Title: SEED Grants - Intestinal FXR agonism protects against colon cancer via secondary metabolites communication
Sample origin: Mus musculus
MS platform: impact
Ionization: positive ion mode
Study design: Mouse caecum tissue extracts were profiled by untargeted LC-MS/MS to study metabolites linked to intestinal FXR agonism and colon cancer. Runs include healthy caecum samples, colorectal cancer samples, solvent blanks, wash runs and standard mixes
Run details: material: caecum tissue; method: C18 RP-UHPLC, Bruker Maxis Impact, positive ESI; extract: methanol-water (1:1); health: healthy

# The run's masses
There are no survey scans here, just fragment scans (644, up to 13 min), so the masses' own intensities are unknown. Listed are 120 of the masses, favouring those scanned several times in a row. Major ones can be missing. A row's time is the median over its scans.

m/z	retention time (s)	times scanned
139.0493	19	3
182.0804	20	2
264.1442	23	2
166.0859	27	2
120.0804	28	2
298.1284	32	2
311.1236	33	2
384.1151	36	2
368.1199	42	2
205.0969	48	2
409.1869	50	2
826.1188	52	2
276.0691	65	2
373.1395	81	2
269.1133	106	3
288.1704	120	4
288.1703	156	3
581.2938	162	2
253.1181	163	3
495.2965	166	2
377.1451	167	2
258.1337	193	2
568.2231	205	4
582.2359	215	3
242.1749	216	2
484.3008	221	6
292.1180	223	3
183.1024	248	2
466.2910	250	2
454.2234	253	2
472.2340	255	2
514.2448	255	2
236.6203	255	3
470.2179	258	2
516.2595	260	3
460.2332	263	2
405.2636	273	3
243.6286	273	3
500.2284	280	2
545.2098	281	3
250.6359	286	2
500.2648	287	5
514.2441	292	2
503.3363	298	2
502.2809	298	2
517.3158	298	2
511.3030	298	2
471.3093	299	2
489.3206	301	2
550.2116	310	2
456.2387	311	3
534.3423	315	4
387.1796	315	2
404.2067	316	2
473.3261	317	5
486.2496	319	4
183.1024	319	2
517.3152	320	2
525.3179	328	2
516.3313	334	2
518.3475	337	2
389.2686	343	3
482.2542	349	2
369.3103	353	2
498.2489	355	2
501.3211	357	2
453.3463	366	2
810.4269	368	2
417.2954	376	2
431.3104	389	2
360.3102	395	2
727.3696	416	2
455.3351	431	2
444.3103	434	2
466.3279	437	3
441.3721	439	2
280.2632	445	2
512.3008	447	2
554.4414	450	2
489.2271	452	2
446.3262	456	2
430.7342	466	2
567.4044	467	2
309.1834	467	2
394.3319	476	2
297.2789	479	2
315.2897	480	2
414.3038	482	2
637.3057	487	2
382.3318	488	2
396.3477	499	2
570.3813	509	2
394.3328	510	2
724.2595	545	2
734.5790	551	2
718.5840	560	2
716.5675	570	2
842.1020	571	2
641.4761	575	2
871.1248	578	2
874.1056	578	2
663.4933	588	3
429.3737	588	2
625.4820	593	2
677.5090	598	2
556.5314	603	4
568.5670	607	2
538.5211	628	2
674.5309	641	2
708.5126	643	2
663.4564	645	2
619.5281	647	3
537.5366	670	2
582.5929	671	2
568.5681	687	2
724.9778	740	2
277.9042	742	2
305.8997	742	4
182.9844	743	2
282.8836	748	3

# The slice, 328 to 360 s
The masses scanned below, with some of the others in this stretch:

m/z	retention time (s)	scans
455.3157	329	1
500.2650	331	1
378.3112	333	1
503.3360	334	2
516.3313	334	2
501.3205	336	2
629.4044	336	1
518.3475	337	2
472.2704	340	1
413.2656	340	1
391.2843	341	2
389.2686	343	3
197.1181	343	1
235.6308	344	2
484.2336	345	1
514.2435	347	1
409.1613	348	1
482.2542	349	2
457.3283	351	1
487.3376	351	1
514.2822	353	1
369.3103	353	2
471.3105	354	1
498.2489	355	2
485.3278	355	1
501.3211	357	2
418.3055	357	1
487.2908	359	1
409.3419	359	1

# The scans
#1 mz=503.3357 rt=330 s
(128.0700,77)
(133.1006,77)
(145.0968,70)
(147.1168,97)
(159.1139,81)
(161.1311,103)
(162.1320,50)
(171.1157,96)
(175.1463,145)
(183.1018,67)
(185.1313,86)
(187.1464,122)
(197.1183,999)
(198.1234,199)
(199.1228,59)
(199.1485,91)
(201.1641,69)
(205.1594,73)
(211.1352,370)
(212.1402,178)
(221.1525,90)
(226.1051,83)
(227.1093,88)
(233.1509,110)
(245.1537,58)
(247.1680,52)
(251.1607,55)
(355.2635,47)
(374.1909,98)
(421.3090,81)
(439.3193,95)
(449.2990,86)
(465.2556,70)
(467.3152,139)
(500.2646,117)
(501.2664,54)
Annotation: Best ion formula, uncertain: C30H47O6+. This scan alone may not settle the call.

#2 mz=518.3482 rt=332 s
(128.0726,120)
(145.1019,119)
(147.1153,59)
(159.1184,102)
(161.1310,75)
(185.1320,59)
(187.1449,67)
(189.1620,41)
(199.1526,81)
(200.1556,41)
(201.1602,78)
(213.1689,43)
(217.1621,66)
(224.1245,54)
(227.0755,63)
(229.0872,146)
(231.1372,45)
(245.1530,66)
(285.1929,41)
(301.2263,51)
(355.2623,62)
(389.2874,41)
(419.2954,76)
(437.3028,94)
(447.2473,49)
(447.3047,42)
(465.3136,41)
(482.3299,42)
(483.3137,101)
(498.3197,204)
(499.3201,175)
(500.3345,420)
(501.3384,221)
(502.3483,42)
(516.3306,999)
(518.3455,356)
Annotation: Best ion formula, uncertain: C30H48NO6+.

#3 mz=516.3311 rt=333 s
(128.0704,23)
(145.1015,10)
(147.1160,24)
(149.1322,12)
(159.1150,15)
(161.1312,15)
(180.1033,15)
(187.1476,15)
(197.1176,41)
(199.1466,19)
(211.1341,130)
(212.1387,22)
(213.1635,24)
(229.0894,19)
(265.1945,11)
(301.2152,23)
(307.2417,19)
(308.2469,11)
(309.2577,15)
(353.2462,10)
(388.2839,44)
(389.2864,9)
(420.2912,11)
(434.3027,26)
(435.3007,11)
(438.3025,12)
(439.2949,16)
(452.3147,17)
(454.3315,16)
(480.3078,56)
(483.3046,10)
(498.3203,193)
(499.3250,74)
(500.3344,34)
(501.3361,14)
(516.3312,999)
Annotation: Best ion formula, uncertain: C30H46NO6+. Confidence 0.58.
Annotated peaks:
  516.3312: C30H46NO6+ precursor
  498.3203: C30H44NO5+
  480.3078: C30H42NO4+
  454.3315: C29H44NO3+
  452.3147: C29H42NO3+
  434.3027: C29H40NO2+
  420.2912: C28H38NO2+
  388.2839: C24H38NO3+
  353.2462: C24H33O2+
  309.2577: C23H33+
  307.2417: C23H31+
  301.2152: C20H29O2+
  265.1945: C20H25+
  213.1635: C16H21+
  211.1341: C15H17N+•
  199.1466: C15H19+
  197.1176: C11H17O3+
  187.1476: C14H19+
  161.1312: C12H17+
  149.1322: C11H17+
  147.1160: C11H15+
  145.1015: C11H13+
  128.0704: C6H10NO2+

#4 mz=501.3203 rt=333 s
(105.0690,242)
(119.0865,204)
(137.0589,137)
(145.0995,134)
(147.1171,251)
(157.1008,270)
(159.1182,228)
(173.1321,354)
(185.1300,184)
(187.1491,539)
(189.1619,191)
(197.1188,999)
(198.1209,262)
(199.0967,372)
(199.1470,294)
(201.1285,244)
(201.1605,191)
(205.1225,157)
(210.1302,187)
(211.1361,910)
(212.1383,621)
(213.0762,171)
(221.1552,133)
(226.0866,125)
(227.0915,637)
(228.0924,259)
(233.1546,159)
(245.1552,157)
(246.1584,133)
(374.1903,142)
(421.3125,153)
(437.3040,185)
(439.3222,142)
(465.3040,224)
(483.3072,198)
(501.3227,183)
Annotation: Composition C30H45O6+; not identified further. This scan alone may not settle the call.

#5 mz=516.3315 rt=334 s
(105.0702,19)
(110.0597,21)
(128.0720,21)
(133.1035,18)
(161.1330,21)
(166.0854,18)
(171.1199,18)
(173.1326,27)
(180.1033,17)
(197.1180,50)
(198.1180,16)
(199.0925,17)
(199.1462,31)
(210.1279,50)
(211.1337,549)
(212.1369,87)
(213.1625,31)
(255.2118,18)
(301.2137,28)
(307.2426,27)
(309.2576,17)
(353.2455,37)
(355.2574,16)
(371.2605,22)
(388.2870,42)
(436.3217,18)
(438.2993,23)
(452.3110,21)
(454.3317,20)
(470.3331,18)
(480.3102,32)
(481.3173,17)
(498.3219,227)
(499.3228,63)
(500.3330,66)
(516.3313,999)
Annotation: Best ion formula, uncertain: C30H46NO6+. Confidence 0.58.
Annotated peaks:
  516.3313: C30H46NO6+ precursor
  498.3219: C30H44NO5+
  480.3102: C30H42NO4+
  438.2993: C28H40NO3+
  353.2455: C24H33O2+
  307.2426: C23H31+
  301.2137: C20H29O2+
  213.1625: C16H21+
  211.1337: C12H19O3+
  210.1279: C15H16N+
  197.1180: C11H17O3+
  173.1326: C13H17+

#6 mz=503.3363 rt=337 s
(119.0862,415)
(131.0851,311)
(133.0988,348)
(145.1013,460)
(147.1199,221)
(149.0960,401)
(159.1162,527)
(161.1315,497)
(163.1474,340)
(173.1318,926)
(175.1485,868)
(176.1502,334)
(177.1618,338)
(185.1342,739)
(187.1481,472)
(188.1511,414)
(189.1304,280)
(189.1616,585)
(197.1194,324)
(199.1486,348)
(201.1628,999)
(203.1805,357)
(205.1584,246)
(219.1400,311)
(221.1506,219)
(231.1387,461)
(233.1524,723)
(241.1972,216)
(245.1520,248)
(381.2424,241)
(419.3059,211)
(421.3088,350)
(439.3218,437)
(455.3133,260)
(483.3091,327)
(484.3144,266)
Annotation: Ion C30H47O6+, likely [M+H]+ of C30H46O6; structure open. Confidence 0.89.
Annotated peaks:
  484.3144: C30H44O5+•
  455.3133: C29H43O4+
  439.3218: C29H43O3+
  421.3088: C29H41O2+
  245.1520: C16H21O2+
  233.1524: C15H21O2+
  231.1387: C15H19O2+
  205.1584: C14H21O+
  201.1628: C15H21+
  199.1486: C15H19+
  187.1481: C14H19+
  175.1485: C13H19+
  173.1318: C13H17+
  163.1474: C12H19+
  161.1315: C12H17+
  159.1162: C12H15+
  149.0960: C10H13O+
  145.1013: C11H13+
  131.0851: C10H11+
  119.0862: C9H11+

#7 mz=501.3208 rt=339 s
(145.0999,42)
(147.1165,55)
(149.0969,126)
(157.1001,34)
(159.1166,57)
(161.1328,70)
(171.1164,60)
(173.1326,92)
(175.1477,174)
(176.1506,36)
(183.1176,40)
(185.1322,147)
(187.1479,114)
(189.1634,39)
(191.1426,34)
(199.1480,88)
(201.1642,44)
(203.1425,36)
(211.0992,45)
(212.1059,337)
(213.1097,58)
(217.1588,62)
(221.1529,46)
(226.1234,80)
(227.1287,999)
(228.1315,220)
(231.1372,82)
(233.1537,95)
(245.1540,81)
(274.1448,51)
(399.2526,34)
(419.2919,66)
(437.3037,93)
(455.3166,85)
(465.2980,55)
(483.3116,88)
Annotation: Ion C30H45O6+, likely [M+H]+ of C30H44O6; structure open. Confidence 0.77.
Annotated peaks:
  483.3116: C30H43O5+
  465.2980: C30H41O4+
  455.3166: C29H43O4+
  437.3037: C29H41O3+
  419.2919: C29H39O2+
  245.1540: C16H21O2+
  233.1537: C15H21O2+
  231.1372: C15H19O2+
  227.1287: C12H19O4+
  221.1529: C14H21O2+
  217.1588: C15H21O+
  201.1642: C15H21+
  199.1480: C15H19+
  187.1479: C14H19+
  185.1322: C14H17+
  183.1176: C14H15+
  175.1477: C13H19+
  173.1326: C13H17+
  171.1164: C13H15+
  161.1328: C12H17+
  159.1166: C12H15+
  147.1165: C11H15+
  145.0999: C11H13+

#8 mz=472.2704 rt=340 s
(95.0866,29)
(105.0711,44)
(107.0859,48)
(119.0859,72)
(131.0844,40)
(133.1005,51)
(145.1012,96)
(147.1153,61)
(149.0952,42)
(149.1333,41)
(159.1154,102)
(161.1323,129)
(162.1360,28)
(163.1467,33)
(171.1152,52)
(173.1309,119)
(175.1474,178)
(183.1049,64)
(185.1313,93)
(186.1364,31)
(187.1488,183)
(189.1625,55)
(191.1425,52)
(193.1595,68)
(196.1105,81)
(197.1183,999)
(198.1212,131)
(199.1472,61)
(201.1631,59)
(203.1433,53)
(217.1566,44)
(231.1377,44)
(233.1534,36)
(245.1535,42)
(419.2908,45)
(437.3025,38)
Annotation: Best ion formula, uncertain: C27H38NO6+. This scan alone may not settle the call. Confidence 0.77.
Annotated peaks:
  245.1535: C16H21O2+
  231.1377: C15H19O2+
  203.1433: C14H19O+
  201.1631: C15H21+
  199.1472: C15H19+
  197.1183: C14H15N+•
  196.1105: C14H14N+
  193.1595: C13H21O+
  191.1425: C13H19O+
  189.1625: C14H21+
  187.1488: C14H19+
  185.1313: C14H17+
  175.1474: C13H19+
  161.1323: C12H17+
  149.1333: C11H17+
  149.0952: C10H13O+
  145.1012: C11H13+
  133.1005: C10H13+
  119.0859: C9H11+
  107.0859: C8H11+

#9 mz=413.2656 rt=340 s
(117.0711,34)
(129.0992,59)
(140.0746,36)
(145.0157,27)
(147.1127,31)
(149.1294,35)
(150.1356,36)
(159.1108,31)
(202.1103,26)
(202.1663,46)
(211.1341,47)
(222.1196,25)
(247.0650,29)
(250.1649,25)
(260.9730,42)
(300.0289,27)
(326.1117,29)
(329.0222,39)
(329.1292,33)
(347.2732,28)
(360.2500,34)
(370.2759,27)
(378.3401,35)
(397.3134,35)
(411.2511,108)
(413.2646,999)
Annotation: Best ion formula, uncertain: C24H38NaO4+.

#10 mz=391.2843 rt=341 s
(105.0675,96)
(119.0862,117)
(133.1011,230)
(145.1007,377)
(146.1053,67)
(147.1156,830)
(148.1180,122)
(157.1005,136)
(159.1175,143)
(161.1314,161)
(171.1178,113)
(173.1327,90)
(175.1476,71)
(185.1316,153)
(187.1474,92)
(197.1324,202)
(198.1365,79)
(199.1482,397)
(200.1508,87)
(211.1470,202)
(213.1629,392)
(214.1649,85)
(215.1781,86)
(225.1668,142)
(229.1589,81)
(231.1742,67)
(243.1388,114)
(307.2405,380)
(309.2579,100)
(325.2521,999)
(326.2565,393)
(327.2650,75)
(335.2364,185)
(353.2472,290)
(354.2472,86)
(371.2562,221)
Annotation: Tentatively 12-Ketolithocholic acid, CC(CCC(=O)O)C1CCC2C3CCC4CC(O)CCC4(C)C3CC(=O)C12C (C24H38O4, [M+H]+). Confidence 0.50. Likely class: Steroids and steroid derivatives.
Annotated peaks:
  325.2521: C23H33O+
  309.2579: C23H33+
  307.2405: C23H31+
  231.1742: C16H23O+
  229.1589: C16H21O+
  215.1781: C16H23+
  213.1629: C16H21+
  211.1470: C16H19+
  199.1482: C15H19+
  197.1324: C15H17+
  187.1474: C14H19+
  185.1316: C14H17+
  175.1476: C13H19+
  173.1327: C13H17+
  161.1314: C12H17+
  159.1175: C12H15+
  157.1005: C12H13+
  147.1156: C11H15+
  145.1007: C11H13+
  133.1011: C10H13+
  119.0862: C9H11+
Candidates for C24H38O4 [M+H]+, with the chance of each:
  12-Ketolithocholic acid, CC(CCC(=O)O)C1CCC2C3CCC4CC(O)CCC4(C)C3CC(=O)C12C, p=0.50
  7beta-Hydroxy-12-oxo-5beta-cholan-24-oic Acid, CC(CCC(=O)O)C1CCC2C3C(O)CC4CCCCC4(C)C3CC(=O)C12C, p=0.04
  something else, p=0.46

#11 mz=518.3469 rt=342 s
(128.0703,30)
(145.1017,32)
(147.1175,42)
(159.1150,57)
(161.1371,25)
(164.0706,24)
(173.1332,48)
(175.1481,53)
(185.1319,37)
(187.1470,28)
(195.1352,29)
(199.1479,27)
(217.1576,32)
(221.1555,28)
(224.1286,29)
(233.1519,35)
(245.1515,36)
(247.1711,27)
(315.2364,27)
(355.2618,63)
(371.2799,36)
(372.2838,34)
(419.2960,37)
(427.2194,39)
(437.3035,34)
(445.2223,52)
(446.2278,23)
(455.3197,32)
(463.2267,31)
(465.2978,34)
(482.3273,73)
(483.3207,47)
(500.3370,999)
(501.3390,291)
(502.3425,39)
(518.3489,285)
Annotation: Best ion formula, uncertain: C30H48NO6+. Confidence 0.51.
Annotated peaks:
  518.3489: C30H48NO6+ precursor
  500.3370: C30H46NO5+
  482.3273: C30H44NO4+
  355.2618: C24H35O2+
  175.1481: C13H19+
  173.1332: C13H17+
  147.1175: C11H15+

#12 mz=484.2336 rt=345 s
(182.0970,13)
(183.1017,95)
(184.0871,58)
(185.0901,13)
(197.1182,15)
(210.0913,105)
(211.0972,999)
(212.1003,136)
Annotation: Tentatively CN(C(=O)Oc1cccc(-c2ccc(N3CCOCC3)cc2)c1)C1(c2ccnc(C#N)n2)CCCC1 or a related isomer (C28H29N5O3, [M+H]+). Confidence 0.51.
Annotated peaks:
  211.0972: C12H11N4+
  210.0913: C14H12NO+
  184.0871: C11H10N3+
  183.1017: C10H15O3+

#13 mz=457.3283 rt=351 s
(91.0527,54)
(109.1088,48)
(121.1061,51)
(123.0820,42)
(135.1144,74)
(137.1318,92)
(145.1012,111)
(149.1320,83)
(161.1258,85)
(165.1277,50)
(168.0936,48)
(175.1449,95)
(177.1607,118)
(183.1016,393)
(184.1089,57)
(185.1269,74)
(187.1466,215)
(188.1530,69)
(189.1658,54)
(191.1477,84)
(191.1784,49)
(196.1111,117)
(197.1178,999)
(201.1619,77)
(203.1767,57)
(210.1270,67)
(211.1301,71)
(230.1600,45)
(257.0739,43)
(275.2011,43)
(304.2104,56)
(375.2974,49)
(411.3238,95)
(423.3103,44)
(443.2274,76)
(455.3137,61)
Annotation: Best ion formula, uncertain: C29H45O4+. This scan alone may not settle the call. Confidence 0.86.
Annotated peaks:
  411.3238: C28H43O2+
  275.2011: C18H27O2+
  197.1178: C11H17O3+
  191.1784: C14H23+
  187.1466: C14H19+
  183.1016: C10H15O3+
  165.1277: C11H17O+
  149.1320: C11H17+
  145.1012: C11H13+
  137.1318: C10H17+

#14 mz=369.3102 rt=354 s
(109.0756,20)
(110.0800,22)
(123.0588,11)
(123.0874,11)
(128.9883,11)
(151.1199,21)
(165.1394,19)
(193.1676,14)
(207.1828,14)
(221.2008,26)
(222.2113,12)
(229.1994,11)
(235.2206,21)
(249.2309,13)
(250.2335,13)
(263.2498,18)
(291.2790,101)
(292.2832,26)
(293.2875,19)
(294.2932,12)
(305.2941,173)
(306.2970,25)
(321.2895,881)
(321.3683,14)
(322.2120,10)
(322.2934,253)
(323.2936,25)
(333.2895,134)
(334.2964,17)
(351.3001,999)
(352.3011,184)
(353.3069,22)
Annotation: Ion C21H41N2O3+, likely [M+H]+ of C21H40N2O3; structure open. Confidence 0.82.
Annotated peaks:
  351.3001: C21H39N2O2+
  333.2895: C21H37N2O+
  321.2895: C20H37N2O+
  305.2941: C20H37N2+
  291.2790: C19H35N2+

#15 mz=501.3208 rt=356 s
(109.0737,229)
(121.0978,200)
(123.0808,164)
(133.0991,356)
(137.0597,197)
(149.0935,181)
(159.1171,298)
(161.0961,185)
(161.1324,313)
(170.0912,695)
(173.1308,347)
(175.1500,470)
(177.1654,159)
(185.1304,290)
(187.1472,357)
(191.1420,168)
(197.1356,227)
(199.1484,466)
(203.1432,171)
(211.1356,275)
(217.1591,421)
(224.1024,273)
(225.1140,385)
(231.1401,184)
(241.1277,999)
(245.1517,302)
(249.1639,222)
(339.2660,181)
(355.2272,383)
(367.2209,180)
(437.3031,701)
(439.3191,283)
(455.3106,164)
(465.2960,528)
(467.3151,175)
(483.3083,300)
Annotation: Best ion formula, uncertain: C30H45O6+. Confidence 0.85.
Annotated peaks:
  483.3083: C30H43O5+
  465.2960: C30H41O4+
  439.3191: C29H43O3+
  437.3031: C29H41O3+
  355.2272: C23H31O3+
  339.2660: C24H35O+
  249.1639: C19H21+
  245.1517: C16H21O2+
  217.1591: C15H21O+
  203.1432: C14H19O+
  199.1484: C15H19+
  191.1420: C13H19O+
  187.1472: C14H19+
  161.1324: C12H17+
  161.0961: C11H13O+
  159.1171: C12H15+
  137.0597: C8H9O2+
  123.0808: C8H11O+

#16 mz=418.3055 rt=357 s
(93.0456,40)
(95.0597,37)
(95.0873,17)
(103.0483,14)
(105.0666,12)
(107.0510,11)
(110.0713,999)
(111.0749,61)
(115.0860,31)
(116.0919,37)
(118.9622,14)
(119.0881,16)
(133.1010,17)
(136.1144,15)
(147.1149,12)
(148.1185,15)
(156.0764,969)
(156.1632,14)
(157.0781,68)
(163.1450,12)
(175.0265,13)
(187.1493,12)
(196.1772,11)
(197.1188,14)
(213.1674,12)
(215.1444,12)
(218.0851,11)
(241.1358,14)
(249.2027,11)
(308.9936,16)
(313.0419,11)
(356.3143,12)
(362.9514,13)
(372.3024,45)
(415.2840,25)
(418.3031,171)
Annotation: Ion C24H40N3O3+, likely [M+H]+ of C24H39N3O3; structure open. Confidence 0.97. Likely class: Carboxylic acids and derivatives.
Annotated peaks:
  418.3031: C24H40N3O3+ precursor
  372.3024: C23H38N3O+
  156.0764: C6H10N3O2+
  110.0713: C5H8N3+
  93.0456: C5H5N2+

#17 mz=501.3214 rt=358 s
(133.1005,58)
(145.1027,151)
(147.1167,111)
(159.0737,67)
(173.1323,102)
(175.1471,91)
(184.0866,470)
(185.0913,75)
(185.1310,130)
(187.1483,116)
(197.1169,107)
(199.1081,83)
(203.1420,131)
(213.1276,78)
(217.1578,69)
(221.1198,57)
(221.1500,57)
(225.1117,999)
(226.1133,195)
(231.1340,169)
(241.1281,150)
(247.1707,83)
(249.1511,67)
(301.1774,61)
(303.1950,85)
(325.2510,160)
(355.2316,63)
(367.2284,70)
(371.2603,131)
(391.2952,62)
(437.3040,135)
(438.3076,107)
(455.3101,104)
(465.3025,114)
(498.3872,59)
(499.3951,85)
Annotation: Best ion formula, uncertain: C30H45O6+. Confidence 0.88.
Annotated peaks:
  437.3040: C29H41O3+
  367.2284: C24H31O3+
  325.2510: C23H33O+
  303.1950: C19H27O3+
  301.1774: C19H25O3+
  225.1117: C12H17O4+
  217.1578: C15H21O+
  213.1276: C15H17O+
  203.1420: C14H19O+
  197.1169: C11H17O3+
  187.1483: C14H19+
  185.1310: C14H17+
  175.1471: C13H19+
  173.1323: C13H17+
  147.1167: C11H15+
  133.1005: C10H13+

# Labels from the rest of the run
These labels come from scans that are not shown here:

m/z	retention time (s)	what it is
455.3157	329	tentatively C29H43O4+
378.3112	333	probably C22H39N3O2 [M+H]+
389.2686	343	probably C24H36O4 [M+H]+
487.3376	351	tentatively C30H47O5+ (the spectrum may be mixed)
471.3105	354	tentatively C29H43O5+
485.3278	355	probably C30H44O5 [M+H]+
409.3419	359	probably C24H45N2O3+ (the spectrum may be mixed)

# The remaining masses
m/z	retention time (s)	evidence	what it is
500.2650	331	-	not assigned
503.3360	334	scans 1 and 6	probably C30H46O6 [M+H]+
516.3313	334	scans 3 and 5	tentatively C30H46NO6+
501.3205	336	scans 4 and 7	probably C30H44O6 [M+H]+
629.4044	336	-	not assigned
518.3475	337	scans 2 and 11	tentatively C30H48NO6+
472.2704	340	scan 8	tentatively C27H38NO6+
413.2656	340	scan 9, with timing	probably [M+Na]+ of the molecule that gives 391.2843 (tentatively 12-Ketolithocholic acid)
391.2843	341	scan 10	tentatively 12-Ketolithocholic acid, C24H38O4 [M+H]+
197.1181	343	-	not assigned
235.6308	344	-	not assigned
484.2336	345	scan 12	tentatively CN(C(=O)Oc1cccc(-c2ccc(N3CCOCC3)cc2)c1)C1(c2ccnc(C#N)n2)CCCC1 or an isomer, C28H29N5O3 [M+H]+
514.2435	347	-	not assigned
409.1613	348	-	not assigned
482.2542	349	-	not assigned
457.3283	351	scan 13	tentatively C29H45O4+
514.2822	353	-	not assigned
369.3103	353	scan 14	probably C21H40N2O3 [M+H]+
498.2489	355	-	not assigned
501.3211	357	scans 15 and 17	tentatively C30H45O6+
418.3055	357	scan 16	probably C24H39N3O3 [M+H]+
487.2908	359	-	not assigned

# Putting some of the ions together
- At 341 s, 2 masses probably come from one molecule, tentatively 12-Ketolithocholic acid (C24H38O4): 391.2843 [M+H]+ and 413.2656 [M+Na]+.